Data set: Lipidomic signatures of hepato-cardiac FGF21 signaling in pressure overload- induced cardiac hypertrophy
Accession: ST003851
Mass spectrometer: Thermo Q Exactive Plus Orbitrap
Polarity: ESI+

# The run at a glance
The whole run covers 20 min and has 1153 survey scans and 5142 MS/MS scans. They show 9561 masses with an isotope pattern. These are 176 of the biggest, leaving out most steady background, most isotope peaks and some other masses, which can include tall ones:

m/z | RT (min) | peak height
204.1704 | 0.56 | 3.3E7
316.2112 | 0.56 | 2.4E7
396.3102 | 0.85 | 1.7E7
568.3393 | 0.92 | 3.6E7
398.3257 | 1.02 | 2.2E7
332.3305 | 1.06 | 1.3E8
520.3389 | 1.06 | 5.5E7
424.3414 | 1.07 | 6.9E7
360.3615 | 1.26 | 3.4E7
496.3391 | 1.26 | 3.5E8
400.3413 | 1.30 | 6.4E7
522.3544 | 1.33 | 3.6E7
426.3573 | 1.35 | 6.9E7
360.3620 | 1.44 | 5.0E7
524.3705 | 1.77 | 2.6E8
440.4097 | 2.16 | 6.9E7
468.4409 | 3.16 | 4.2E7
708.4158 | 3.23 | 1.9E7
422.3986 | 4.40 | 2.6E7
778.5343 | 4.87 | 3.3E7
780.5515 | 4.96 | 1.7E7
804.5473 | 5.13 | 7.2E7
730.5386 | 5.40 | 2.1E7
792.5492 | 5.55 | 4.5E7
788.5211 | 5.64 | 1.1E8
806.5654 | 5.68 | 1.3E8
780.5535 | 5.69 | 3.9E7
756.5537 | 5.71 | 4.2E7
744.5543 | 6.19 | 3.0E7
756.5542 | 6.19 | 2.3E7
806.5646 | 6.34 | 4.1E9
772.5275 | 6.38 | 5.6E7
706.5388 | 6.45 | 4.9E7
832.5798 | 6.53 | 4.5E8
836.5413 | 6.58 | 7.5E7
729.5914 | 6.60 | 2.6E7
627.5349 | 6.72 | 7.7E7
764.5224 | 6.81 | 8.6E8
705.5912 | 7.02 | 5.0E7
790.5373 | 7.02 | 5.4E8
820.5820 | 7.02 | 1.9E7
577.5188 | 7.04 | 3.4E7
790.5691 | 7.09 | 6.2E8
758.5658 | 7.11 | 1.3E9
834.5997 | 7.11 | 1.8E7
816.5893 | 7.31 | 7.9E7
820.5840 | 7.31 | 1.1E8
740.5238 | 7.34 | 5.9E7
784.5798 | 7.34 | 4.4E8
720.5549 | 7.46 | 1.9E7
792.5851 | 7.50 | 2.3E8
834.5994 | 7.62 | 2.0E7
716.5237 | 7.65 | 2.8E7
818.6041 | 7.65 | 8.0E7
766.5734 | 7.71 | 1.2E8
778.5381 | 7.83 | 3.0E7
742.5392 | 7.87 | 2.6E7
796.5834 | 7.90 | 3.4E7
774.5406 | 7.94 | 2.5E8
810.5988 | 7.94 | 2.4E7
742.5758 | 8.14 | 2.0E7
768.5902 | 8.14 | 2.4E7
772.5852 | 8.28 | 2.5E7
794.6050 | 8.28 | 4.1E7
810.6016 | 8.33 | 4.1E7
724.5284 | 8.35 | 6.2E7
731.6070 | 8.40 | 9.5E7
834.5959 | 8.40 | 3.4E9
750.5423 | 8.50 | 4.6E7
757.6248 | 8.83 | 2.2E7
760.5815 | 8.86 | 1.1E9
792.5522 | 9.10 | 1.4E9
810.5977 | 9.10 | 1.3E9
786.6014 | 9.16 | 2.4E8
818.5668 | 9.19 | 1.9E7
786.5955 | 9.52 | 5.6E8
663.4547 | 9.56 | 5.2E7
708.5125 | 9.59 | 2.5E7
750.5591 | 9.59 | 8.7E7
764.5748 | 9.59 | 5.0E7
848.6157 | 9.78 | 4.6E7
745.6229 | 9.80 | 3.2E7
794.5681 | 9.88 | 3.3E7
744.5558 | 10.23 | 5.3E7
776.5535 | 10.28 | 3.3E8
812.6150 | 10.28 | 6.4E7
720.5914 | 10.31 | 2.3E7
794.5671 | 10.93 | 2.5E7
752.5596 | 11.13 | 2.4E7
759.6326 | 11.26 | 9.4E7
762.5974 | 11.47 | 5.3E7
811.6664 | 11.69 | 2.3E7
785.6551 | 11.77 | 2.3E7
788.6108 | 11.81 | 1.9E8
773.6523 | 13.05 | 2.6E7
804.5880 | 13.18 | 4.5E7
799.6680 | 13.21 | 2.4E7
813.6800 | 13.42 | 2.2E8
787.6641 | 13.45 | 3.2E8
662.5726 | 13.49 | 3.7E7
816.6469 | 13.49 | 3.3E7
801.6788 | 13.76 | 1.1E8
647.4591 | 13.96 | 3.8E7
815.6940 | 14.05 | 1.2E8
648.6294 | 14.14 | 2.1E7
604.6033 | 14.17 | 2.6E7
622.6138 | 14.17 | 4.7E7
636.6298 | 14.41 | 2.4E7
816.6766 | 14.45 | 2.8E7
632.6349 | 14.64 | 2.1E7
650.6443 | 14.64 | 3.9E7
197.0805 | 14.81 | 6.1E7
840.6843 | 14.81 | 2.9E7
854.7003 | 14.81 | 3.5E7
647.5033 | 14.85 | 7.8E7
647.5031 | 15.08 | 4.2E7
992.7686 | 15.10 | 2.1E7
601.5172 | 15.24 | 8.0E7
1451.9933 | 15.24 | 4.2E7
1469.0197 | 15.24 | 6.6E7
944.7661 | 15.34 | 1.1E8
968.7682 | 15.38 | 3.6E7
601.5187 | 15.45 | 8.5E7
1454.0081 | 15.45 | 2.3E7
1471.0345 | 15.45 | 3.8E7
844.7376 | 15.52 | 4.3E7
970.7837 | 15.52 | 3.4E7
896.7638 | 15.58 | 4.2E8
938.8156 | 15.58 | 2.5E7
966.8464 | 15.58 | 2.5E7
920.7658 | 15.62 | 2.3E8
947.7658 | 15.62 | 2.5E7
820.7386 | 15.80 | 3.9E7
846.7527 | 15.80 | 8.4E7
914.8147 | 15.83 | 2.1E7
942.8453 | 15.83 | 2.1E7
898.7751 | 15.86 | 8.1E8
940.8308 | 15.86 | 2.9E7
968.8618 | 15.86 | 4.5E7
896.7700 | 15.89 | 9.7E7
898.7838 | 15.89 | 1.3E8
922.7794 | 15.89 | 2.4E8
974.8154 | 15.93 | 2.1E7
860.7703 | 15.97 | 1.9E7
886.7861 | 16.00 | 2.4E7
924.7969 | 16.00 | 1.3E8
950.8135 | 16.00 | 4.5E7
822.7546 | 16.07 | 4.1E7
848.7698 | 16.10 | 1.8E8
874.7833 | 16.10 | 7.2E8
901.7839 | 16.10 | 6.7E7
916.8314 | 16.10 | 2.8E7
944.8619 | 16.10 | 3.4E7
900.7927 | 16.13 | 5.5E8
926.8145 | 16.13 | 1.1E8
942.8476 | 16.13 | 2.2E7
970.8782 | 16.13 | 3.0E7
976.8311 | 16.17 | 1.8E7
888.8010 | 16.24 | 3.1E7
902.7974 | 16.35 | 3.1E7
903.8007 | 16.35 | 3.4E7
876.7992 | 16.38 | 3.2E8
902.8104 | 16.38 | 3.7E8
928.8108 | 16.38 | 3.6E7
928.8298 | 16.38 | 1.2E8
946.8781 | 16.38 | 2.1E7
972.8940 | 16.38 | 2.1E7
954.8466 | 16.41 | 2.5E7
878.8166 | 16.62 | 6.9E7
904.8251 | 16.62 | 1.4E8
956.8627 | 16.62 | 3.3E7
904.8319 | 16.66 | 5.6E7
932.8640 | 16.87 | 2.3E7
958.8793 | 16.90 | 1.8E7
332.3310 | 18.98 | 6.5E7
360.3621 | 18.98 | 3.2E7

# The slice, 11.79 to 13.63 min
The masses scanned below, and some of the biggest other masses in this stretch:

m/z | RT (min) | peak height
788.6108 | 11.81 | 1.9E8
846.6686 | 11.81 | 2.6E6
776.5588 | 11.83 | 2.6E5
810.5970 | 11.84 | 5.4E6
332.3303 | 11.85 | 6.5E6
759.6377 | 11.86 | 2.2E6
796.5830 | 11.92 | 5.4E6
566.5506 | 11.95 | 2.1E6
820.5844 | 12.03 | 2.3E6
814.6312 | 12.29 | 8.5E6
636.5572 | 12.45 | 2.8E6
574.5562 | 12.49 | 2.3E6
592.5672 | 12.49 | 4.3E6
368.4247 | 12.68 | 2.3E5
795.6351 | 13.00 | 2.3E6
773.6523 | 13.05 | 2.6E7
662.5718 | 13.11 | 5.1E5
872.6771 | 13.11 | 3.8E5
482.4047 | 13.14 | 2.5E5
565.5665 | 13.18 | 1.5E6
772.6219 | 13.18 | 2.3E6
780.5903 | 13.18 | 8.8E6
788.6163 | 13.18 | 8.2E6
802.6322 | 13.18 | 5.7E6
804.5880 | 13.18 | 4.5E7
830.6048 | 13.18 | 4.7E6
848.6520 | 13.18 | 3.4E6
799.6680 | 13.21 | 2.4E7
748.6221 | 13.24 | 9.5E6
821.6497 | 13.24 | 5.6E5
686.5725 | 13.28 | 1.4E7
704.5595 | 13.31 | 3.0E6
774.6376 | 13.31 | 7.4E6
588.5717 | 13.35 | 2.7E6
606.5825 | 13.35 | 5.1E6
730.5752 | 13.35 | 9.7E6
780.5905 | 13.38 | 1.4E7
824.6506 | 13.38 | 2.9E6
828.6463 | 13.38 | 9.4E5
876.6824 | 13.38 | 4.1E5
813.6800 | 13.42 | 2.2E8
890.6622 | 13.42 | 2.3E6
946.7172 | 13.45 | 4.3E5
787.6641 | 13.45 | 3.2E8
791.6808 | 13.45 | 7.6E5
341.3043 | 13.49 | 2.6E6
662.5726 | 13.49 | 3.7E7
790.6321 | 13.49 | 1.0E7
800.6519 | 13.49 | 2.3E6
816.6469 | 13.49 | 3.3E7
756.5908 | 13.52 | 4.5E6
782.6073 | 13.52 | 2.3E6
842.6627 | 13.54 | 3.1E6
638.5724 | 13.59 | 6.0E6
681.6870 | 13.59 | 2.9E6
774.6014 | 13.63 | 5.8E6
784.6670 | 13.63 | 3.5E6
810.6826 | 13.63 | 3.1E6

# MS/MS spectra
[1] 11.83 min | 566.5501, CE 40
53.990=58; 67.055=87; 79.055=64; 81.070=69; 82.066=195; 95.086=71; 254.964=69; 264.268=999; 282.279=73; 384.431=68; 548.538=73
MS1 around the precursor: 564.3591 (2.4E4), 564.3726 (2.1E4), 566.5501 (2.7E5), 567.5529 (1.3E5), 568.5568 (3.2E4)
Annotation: [M+H]+ of Cer 18:1;O2/18:0, C36H71NO3 (rule-based lipid annotation).
Peak formulas, by exact mass:
548.538 = C36H70NO2+ (H2O lost)
282.279 = C18H36NO+
264.268 = C18H34N+
95.086 = C7H11+
82.066 = C5H8N+
81.070 = C6H9+
79.055 = C6H7+
67.055 = C5H7+

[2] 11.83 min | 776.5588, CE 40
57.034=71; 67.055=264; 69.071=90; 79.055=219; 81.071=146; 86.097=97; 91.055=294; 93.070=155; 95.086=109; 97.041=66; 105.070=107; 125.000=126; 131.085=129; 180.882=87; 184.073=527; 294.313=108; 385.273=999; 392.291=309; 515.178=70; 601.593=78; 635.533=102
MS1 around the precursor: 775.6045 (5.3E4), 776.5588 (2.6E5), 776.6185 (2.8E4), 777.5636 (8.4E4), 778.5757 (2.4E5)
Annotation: Composition C45H79NO7P+; not identified further. (p = 1.00). Likely class: Glycerophospholipids.
Peak formulas, by exact mass:
601.593 = C41H77O2+
392.291 = C20H43NO4P+
184.073 = C5H15NO4P+
131.085 = C10H11+
125.000 = C2H6O4P+
105.070 = C8H9+
95.086 = C7H11+
93.070 = C7H9+
91.055 = C7H7+
86.097 = C5H12N+
81.071 = C6H9+
79.055 = C6H7+
69.071 = C5H9+
67.055 = C5H7+
57.034 = C3H5O+

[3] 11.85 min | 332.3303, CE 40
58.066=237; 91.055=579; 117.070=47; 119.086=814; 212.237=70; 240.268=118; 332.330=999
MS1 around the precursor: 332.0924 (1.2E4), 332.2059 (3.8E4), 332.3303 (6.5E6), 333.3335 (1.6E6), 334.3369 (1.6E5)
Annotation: Best ion formula, uncertain: C23H42N+. (p = 0.79).
Peak formulas, by exact mass:
332.330 = precursor
240.268 = C16H34N+ (C7H8 lost)
212.237 = C14H30N+
119.086 = C9H11+
117.070 = C9H9+
91.055 = C7H7+
58.066 = C3H8N+

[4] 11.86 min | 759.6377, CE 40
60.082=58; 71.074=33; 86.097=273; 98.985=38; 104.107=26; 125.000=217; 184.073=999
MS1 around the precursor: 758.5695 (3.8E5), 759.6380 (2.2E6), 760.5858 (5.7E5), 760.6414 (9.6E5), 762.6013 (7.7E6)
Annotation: Lipid: SM 38:1;O2 (C43H87N2O6P, [M+H]+). Sum composition; the individual chains are not resolved.
Peak formulas, by exact mass:
184.073 = C5H15NO4P+
125.000 = C2H6O4P+
86.097 = C5H12N+
60.082 = C3H10N+

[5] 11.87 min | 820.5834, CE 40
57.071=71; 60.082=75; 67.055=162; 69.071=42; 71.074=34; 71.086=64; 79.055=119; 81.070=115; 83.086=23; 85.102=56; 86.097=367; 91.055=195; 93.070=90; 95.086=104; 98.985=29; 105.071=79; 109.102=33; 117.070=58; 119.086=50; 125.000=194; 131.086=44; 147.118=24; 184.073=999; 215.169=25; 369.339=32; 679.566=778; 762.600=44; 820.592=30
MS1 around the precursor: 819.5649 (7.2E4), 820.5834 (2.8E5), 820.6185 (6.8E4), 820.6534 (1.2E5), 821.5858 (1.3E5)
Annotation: Composition C47H83NO8P+; not identified further. (p = 0.96). Likely class: Glycerophospholipids.
Peak formulas, by exact mass:
820.592 = precursor
184.073 = C5H15NO4P+
131.086 = C10H11+
125.000 = C2H6O4P+
119.086 = C9H11+
117.070 = C9H9+
105.071 = C8H9+
95.086 = C7H11+
93.070 = C7H9+
91.055 = C7H7+
86.097 = C5H12N+
85.102 = C6H13+
81.070 = C6H9+
79.055 = C6H7+
71.086 = C5H11+
69.071 = C5H9+
67.055 = C5H7+
60.082 = C3H10N+
57.071 = C4H9+

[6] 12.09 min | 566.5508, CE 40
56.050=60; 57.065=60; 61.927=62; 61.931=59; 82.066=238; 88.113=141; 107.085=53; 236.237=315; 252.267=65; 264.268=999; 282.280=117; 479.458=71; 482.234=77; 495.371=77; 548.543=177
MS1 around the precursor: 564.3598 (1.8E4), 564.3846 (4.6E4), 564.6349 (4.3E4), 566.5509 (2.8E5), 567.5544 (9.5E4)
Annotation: Cer 36:1;O2, C36H71NO3, [M+H]+; ceramide by its class-specific fragments.
Peak formulas, by exact mass:
548.543 = C36H70NO2+ (H2O lost)
282.280 = C18H36NO+
264.268 = C18H34N+
236.237 = C16H30N+
88.113 = C5H14N+
82.066 = C5H8N+
56.050 = C3H6N+

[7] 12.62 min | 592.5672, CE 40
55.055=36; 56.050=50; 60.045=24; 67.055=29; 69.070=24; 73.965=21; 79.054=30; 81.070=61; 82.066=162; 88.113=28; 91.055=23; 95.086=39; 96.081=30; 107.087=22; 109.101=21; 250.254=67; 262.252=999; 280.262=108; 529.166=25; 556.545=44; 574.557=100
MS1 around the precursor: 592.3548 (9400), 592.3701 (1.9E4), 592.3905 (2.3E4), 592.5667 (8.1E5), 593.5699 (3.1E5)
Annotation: A weak lead: Cer 38:2;O2, C38H73NO3, [M+H]+. (p = 0.62).
Peak formulas, by exact mass:
574.557 = C38H72NO2+ (H2O lost)
556.545 = C38H70NO+ (2 H2O lost)
262.252 = C18H32N+
250.254 = C17H32N+
82.066 = C5H8N+
81.070 = C6H9+
56.050 = C3H6N+

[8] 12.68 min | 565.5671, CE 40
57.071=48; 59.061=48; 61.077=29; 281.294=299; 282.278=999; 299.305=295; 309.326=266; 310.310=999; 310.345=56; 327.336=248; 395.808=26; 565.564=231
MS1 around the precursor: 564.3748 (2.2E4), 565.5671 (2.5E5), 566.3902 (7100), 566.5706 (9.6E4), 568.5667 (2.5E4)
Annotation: Likely N-[2-(hexadecanoylamino)ethyl]octadecanamide, CCCCCCCCCCCCCCCCCC(=O)NCCNC(=O)CCCCCCCCCCCCCCC or a close isomer (C36H72N2O2, [M+H]+). (p = 0.73). Likely class: Fatty Acyls.
Peak formulas, by exact mass:
565.564 = precursor
327.336 = C20H43N2O+
310.310 = C20H40NO+
309.326 = C20H41N2+
299.305 = C18H39N2O+
282.278 = C18H36NO+
281.294 = C18H37N2+
59.061 = C2H7N2+
57.071 = C4H9+

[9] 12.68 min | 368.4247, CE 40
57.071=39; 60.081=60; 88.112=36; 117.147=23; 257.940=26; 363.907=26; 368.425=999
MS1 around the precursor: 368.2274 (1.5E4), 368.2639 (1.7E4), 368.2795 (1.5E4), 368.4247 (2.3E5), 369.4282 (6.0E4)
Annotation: Ion C25H54N+, likely [M]+ of C25H54N; structure open. (p = 0.75). Likely class: Organonitrogen compounds.
Structure candidates for C25H54N [M]+, most likely first:
docosyl(trimethyl)azanium, CCCCCCCCCCCCCCCCCCCCCC[N+](C)(C)C (0.46)
not listed (0.54)
Peak formulas, by exact mass:
368.425 = precursor
88.112 = C5H14N+
60.081 = C3H10N+
57.071 = C4H9+

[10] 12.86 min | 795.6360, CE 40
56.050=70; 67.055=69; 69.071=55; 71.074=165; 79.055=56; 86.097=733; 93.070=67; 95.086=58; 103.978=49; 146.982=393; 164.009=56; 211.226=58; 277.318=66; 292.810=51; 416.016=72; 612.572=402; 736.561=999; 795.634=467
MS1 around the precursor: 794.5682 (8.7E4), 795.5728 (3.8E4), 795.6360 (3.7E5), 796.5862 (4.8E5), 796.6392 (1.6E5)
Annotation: Ion C44H89N2NaO6P+, likely [M+Na]+ of C44H89N2O6P; structure open. (p = 0.91).
Peak formulas, by exact mass:
795.634 = precursor
736.561 = C41H80NNaO6P+ (C3H9N lost)
164.009 = C2H8NNaO4P+
146.982 = C2H5NaO4P+
95.086 = C7H11+
93.070 = C7H9+
86.097 = C5H12N+
79.055 = C6H7+
69.071 = C5H9+
67.055 = C5H7+
56.050 = C3H6N+

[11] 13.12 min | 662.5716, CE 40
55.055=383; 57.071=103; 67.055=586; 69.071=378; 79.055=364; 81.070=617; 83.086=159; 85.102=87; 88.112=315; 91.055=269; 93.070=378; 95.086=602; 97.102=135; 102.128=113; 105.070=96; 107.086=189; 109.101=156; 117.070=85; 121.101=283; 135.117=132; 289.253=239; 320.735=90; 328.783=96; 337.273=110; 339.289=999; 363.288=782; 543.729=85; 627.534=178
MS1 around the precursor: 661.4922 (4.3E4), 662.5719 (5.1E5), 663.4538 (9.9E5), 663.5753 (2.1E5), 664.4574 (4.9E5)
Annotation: Composition C41H76NO5+; not identified further. (p = 0.99). Likely class: Glycerolipids.
Peak formulas, by exact mass:
627.534 = C41H71O4+ (H2O + NH3 lost)
363.288 = C23H39O3+
339.289 = C21H39O3+
337.273 = C21H37O3+
289.253 = C20H33O+
135.117 = C10H15+
121.101 = C9H13+
117.070 = C9H9+
109.101 = C8H13+
107.086 = C8H11+
105.070 = C8H9+
97.102 = C7H13+
95.086 = C7H11+
93.070 = C7H9+
91.055 = C7H7+
85.102 = C6H13+
83.086 = C6H11+
81.070 = C6H9+
79.055 = C6H7+
69.071 = C5H9+
67.055 = C5H7+
57.071 = C4H9+
55.055 = C4H7+

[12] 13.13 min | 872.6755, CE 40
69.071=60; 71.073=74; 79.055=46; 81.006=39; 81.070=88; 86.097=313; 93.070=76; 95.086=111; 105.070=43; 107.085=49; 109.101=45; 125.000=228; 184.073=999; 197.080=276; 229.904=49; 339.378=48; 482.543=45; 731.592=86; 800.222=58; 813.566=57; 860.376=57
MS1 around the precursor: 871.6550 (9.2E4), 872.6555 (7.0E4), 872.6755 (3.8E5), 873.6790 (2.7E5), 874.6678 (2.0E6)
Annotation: By mass alone: 95.086 C7H11+, 93.070 C7H9+, 86.097 C5H12N+, 81.070 C6H9+, 69.071 C5H9+. Formula: undetermined. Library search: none.

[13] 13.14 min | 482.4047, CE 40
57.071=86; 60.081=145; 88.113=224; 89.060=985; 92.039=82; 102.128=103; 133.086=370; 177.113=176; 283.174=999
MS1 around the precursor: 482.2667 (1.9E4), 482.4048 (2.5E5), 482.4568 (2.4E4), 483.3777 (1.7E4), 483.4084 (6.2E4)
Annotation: Composition C25H56NO7+; not identified further. (p = 0.98). Likely class: Organooxygen compounds.
Peak formulas, by exact mass:
283.174 = C12H27O7+
57.071 = C4H9+

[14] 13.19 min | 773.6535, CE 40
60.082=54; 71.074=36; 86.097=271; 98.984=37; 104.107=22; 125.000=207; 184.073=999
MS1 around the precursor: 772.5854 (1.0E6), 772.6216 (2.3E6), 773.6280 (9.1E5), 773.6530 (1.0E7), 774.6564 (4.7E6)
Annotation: This mass peaks at the same time as that of scan 10, and the two masses fit one molecule, C44H89N2O6P, as [M+Na]+ there and [M+H]+ here. Level 3: SM 39:1;O2 | C44H89N2O6P | [M+H]+.
Peak formulas, by exact mass:
184.073 = C5H15NO4P+
125.000 = C2H6O4P+
86.097 = C5H12N+
60.082 = C3H10N+

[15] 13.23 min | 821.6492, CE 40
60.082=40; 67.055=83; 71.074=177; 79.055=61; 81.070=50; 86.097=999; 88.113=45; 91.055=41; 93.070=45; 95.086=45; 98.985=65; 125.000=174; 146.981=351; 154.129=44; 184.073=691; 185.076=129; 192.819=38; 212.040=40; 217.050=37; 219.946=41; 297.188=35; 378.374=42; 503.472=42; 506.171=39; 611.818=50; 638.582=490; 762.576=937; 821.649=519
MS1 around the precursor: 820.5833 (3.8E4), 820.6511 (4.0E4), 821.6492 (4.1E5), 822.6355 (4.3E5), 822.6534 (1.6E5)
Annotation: Ion C46H91N2NaO6P+, likely [M+Na]+ of C46H91N2O6P; structure open. (p = 0.94). Likely class: Sphingolipids.
Peak formulas, by exact mass:
821.649 = precursor
762.576 = C43H82NNaO6P+ (C3H9N lost)
95.086 = C7H11+
93.070 = C7H9+
91.055 = C7H7+
88.113 = C5H14N+
86.097 = C5H12N+
81.070 = C6H9+
79.055 = C6H7+
67.055 = C5H7+
60.082 = C3H10N+

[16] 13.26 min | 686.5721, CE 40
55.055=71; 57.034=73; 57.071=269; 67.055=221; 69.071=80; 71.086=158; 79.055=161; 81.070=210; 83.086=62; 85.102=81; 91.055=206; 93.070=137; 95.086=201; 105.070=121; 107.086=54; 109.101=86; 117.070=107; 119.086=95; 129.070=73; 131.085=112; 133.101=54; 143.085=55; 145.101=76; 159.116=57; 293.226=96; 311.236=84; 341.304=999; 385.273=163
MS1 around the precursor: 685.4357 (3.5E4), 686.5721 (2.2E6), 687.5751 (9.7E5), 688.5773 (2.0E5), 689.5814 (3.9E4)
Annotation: [M+NH4]+ of C43H72O5. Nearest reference: DG 18:0_22:6; the fit is partial. Class: diacylglycerol.
Peak formulas, by exact mass:
385.273 = C25H37O3+
341.304 = C21H41O3+
311.236 = C22H31O+
293.226 = C22H29+
159.116 = C12H15+
145.101 = C11H13+
143.085 = C11H11+
133.101 = C10H13+
131.085 = C10H11+
129.070 = C10H9+
119.086 = C9H11+
117.070 = C9H9+
109.101 = C8H13+
107.086 = C8H11+
105.070 = C8H9+
95.086 = C7H11+
93.070 = C7H9+
91.055 = C7H7+

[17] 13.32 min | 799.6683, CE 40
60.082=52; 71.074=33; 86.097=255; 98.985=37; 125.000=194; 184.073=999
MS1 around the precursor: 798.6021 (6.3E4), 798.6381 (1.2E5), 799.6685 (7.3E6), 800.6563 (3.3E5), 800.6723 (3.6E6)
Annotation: Appears at about the same time as scan 15, and the two masses fit one molecule, C46H91N2O6P, as [M+Na]+ there and [M+H]+ here. Fragments are those of a sphingomyelin. Mass fits SM 41:2;O2, C46H91N2O6P, as [M+H]+.
Peak formulas, by exact mass:
184.073 = C5H15NO4P+
125.000 = C2H6O4P+
86.097 = C5H12N+
60.082 = C3H10N+

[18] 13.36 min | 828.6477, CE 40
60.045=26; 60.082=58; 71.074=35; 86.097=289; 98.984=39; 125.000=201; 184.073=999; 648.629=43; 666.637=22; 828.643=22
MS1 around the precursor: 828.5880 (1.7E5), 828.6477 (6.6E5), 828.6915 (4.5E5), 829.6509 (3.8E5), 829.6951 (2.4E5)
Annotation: Best ion formula, uncertain: C47H91NO8P+.
Peak formulas, by exact mass:
828.643 = precursor
648.629 = C42H82NO3+
184.073 = C5H15NO4P+
125.000 = C2H6O4P+
86.097 = C5H12N+
60.082 = C3H10N+

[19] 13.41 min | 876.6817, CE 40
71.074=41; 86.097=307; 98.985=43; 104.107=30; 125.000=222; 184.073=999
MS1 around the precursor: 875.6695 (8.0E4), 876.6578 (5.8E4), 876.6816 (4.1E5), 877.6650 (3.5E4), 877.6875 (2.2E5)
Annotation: [M+H]+ of PC O-44:6, C52H94NO7P (rule-based lipid annotation). Only the total of carbons and double bonds is known.
Peak formulas, by exact mass:
184.073 = C5H15NO4P+
125.000 = C2H6O4P+
98.985 = H4O4P+
86.097 = C5H12N+

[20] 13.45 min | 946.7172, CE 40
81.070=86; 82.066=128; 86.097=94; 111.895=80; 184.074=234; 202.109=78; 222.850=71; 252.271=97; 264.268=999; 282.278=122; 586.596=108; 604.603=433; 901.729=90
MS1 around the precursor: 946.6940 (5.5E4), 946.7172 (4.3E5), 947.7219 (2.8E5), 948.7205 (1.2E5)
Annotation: Ion C52H100NO13+, likely [M+H]+ of C52H99NO13; structure open. (p = 0.95). Likely class: Sphingolipids.
Peak formulas, by exact mass:
604.603 = C40H78NO2+
586.596 = C40H76NO+
282.278 = C18H36NO+
264.268 = C18H34N+
252.271 = C17H34N+
202.109 = C9H16NO4+
86.097 = C5H12N+
82.066 = C5H8N+
81.070 = C6H9+

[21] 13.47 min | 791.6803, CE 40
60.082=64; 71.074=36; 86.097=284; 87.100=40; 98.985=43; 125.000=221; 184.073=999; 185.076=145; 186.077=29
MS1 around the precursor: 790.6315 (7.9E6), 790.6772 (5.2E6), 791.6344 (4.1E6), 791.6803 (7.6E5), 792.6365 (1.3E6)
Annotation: A weak lead: SM 40:0;O2, C45H93N2O6P, [M+H]+. The selected precursor is its M+2 isotope peak. (p = 0.67) The spectrum may be mixed.

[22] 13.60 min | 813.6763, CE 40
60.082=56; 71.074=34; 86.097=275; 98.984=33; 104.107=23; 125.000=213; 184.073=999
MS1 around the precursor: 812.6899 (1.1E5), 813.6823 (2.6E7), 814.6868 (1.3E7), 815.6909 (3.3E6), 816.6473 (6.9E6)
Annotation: Lipid SM 42:2;O2 (C47H93N2O6P, [M+H]+); chains and positions are not fixed. (p = 1.00).
Peak formulas, by exact mass:
184.073 = C5H15NO4P+
125.000 = C2H6O4P+
86.097 = C5H12N+
60.082 = C3H10N+

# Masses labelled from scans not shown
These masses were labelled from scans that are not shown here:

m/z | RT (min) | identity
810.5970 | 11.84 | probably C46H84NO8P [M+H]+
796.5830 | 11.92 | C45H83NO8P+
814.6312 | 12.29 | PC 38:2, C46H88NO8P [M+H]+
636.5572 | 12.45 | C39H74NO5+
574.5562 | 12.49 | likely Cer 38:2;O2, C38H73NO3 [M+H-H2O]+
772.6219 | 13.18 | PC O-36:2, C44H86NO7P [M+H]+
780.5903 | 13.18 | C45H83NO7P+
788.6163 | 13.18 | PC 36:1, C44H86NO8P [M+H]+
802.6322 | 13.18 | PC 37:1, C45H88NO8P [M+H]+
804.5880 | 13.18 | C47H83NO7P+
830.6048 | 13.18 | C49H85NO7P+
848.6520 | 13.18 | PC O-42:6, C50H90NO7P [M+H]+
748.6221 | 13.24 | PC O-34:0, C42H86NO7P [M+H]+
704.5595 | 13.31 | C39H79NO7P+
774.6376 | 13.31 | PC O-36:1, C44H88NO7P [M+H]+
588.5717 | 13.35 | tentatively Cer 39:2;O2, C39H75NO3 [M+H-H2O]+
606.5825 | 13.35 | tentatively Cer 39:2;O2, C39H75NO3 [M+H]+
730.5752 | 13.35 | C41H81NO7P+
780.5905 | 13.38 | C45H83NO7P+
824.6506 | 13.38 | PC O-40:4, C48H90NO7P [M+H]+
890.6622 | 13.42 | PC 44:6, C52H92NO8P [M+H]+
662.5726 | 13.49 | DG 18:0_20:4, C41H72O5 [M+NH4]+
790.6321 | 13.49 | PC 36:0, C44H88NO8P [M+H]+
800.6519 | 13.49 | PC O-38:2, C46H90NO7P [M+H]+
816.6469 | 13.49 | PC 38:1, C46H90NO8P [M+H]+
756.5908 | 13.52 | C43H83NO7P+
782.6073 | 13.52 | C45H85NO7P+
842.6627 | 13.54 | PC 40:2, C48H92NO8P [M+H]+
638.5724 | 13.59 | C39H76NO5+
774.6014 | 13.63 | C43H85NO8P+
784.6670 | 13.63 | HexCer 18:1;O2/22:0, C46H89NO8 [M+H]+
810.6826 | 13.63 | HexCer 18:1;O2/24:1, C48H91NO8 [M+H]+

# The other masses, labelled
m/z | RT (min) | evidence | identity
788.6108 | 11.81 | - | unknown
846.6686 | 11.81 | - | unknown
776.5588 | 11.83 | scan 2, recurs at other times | C45H79NO7P+ (perhaps background, or a peak's tail)
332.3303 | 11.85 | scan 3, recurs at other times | tentatively C23H42N+ (perhaps background, or a peak's tail)
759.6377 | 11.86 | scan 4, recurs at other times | SM 38:1;O2, C43H87N2O6P [M+H]+ (perhaps background, or a peak's tail)
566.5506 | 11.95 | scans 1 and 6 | Cer 18:1;O2/18:0, C36H71NO3 [M+H]+
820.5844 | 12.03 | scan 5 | C47H83NO8P+
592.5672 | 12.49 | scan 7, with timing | probably [M+H]+ of the molecule that gives 574.5562 (likely Cer 38:2;O2)
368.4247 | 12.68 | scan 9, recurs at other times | probably C25H54N [M]+ (perhaps background, or a peak's tail)
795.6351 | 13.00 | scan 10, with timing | probably [M+Na]+ of the molecule that gives 773.6523 (SM 39:1;O2)
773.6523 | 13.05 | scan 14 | SM 39:1;O2, C44H89N2O6P [M+H]+
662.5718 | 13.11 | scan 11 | C41H76NO5+
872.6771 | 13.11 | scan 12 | unknown
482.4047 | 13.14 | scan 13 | C25H56NO7+
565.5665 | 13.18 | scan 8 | likely N-[2-(hexadecanoylamino)ethyl]octadecanamide or an isomer, C36H72N2O2 [M+H]+, usually a lab contaminant
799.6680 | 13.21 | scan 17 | SM 41:2;O2, C46H91N2O6P [M+H]+
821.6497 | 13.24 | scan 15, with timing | probably [M+Na]+ of the molecule that gives 799.6680 (SM 41:2;O2)
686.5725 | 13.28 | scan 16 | tentatively DG 18:0_22:6 or an isomer, C43H72O5 [M+NH4]+
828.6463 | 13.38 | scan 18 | tentatively C47H91NO8P+
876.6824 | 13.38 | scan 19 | PC O-44:6, C52H94NO7P [M+H]+
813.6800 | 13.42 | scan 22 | SM 42:2;O2, C47H93N2O6P [M+H]+
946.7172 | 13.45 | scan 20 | probably C52H99NO13 [M+H]+
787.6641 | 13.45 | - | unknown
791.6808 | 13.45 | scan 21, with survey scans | probably an isotope peak of 787.6641
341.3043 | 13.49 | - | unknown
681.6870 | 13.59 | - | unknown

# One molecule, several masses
- At 12.49 min, 2 masses probably come from one molecule, likely Cer 38:2;O2 (C38H73NO3): 574.5562 [M+H-H2O]+ and 592.5672 [M+H]+.
- At 13.05 min, 2 masses probably come from one molecule, SM 39:1;O2 (C44H89N2O6P): 773.6523 [M+H]+ and 795.6351 [M+Na]+.
- At 13.21 min, 2 masses probably come from one molecule, SM 41:2;O2 (C46H91N2O6P): 799.6680 [M+H]+ and 821.6497 [M+Na]+.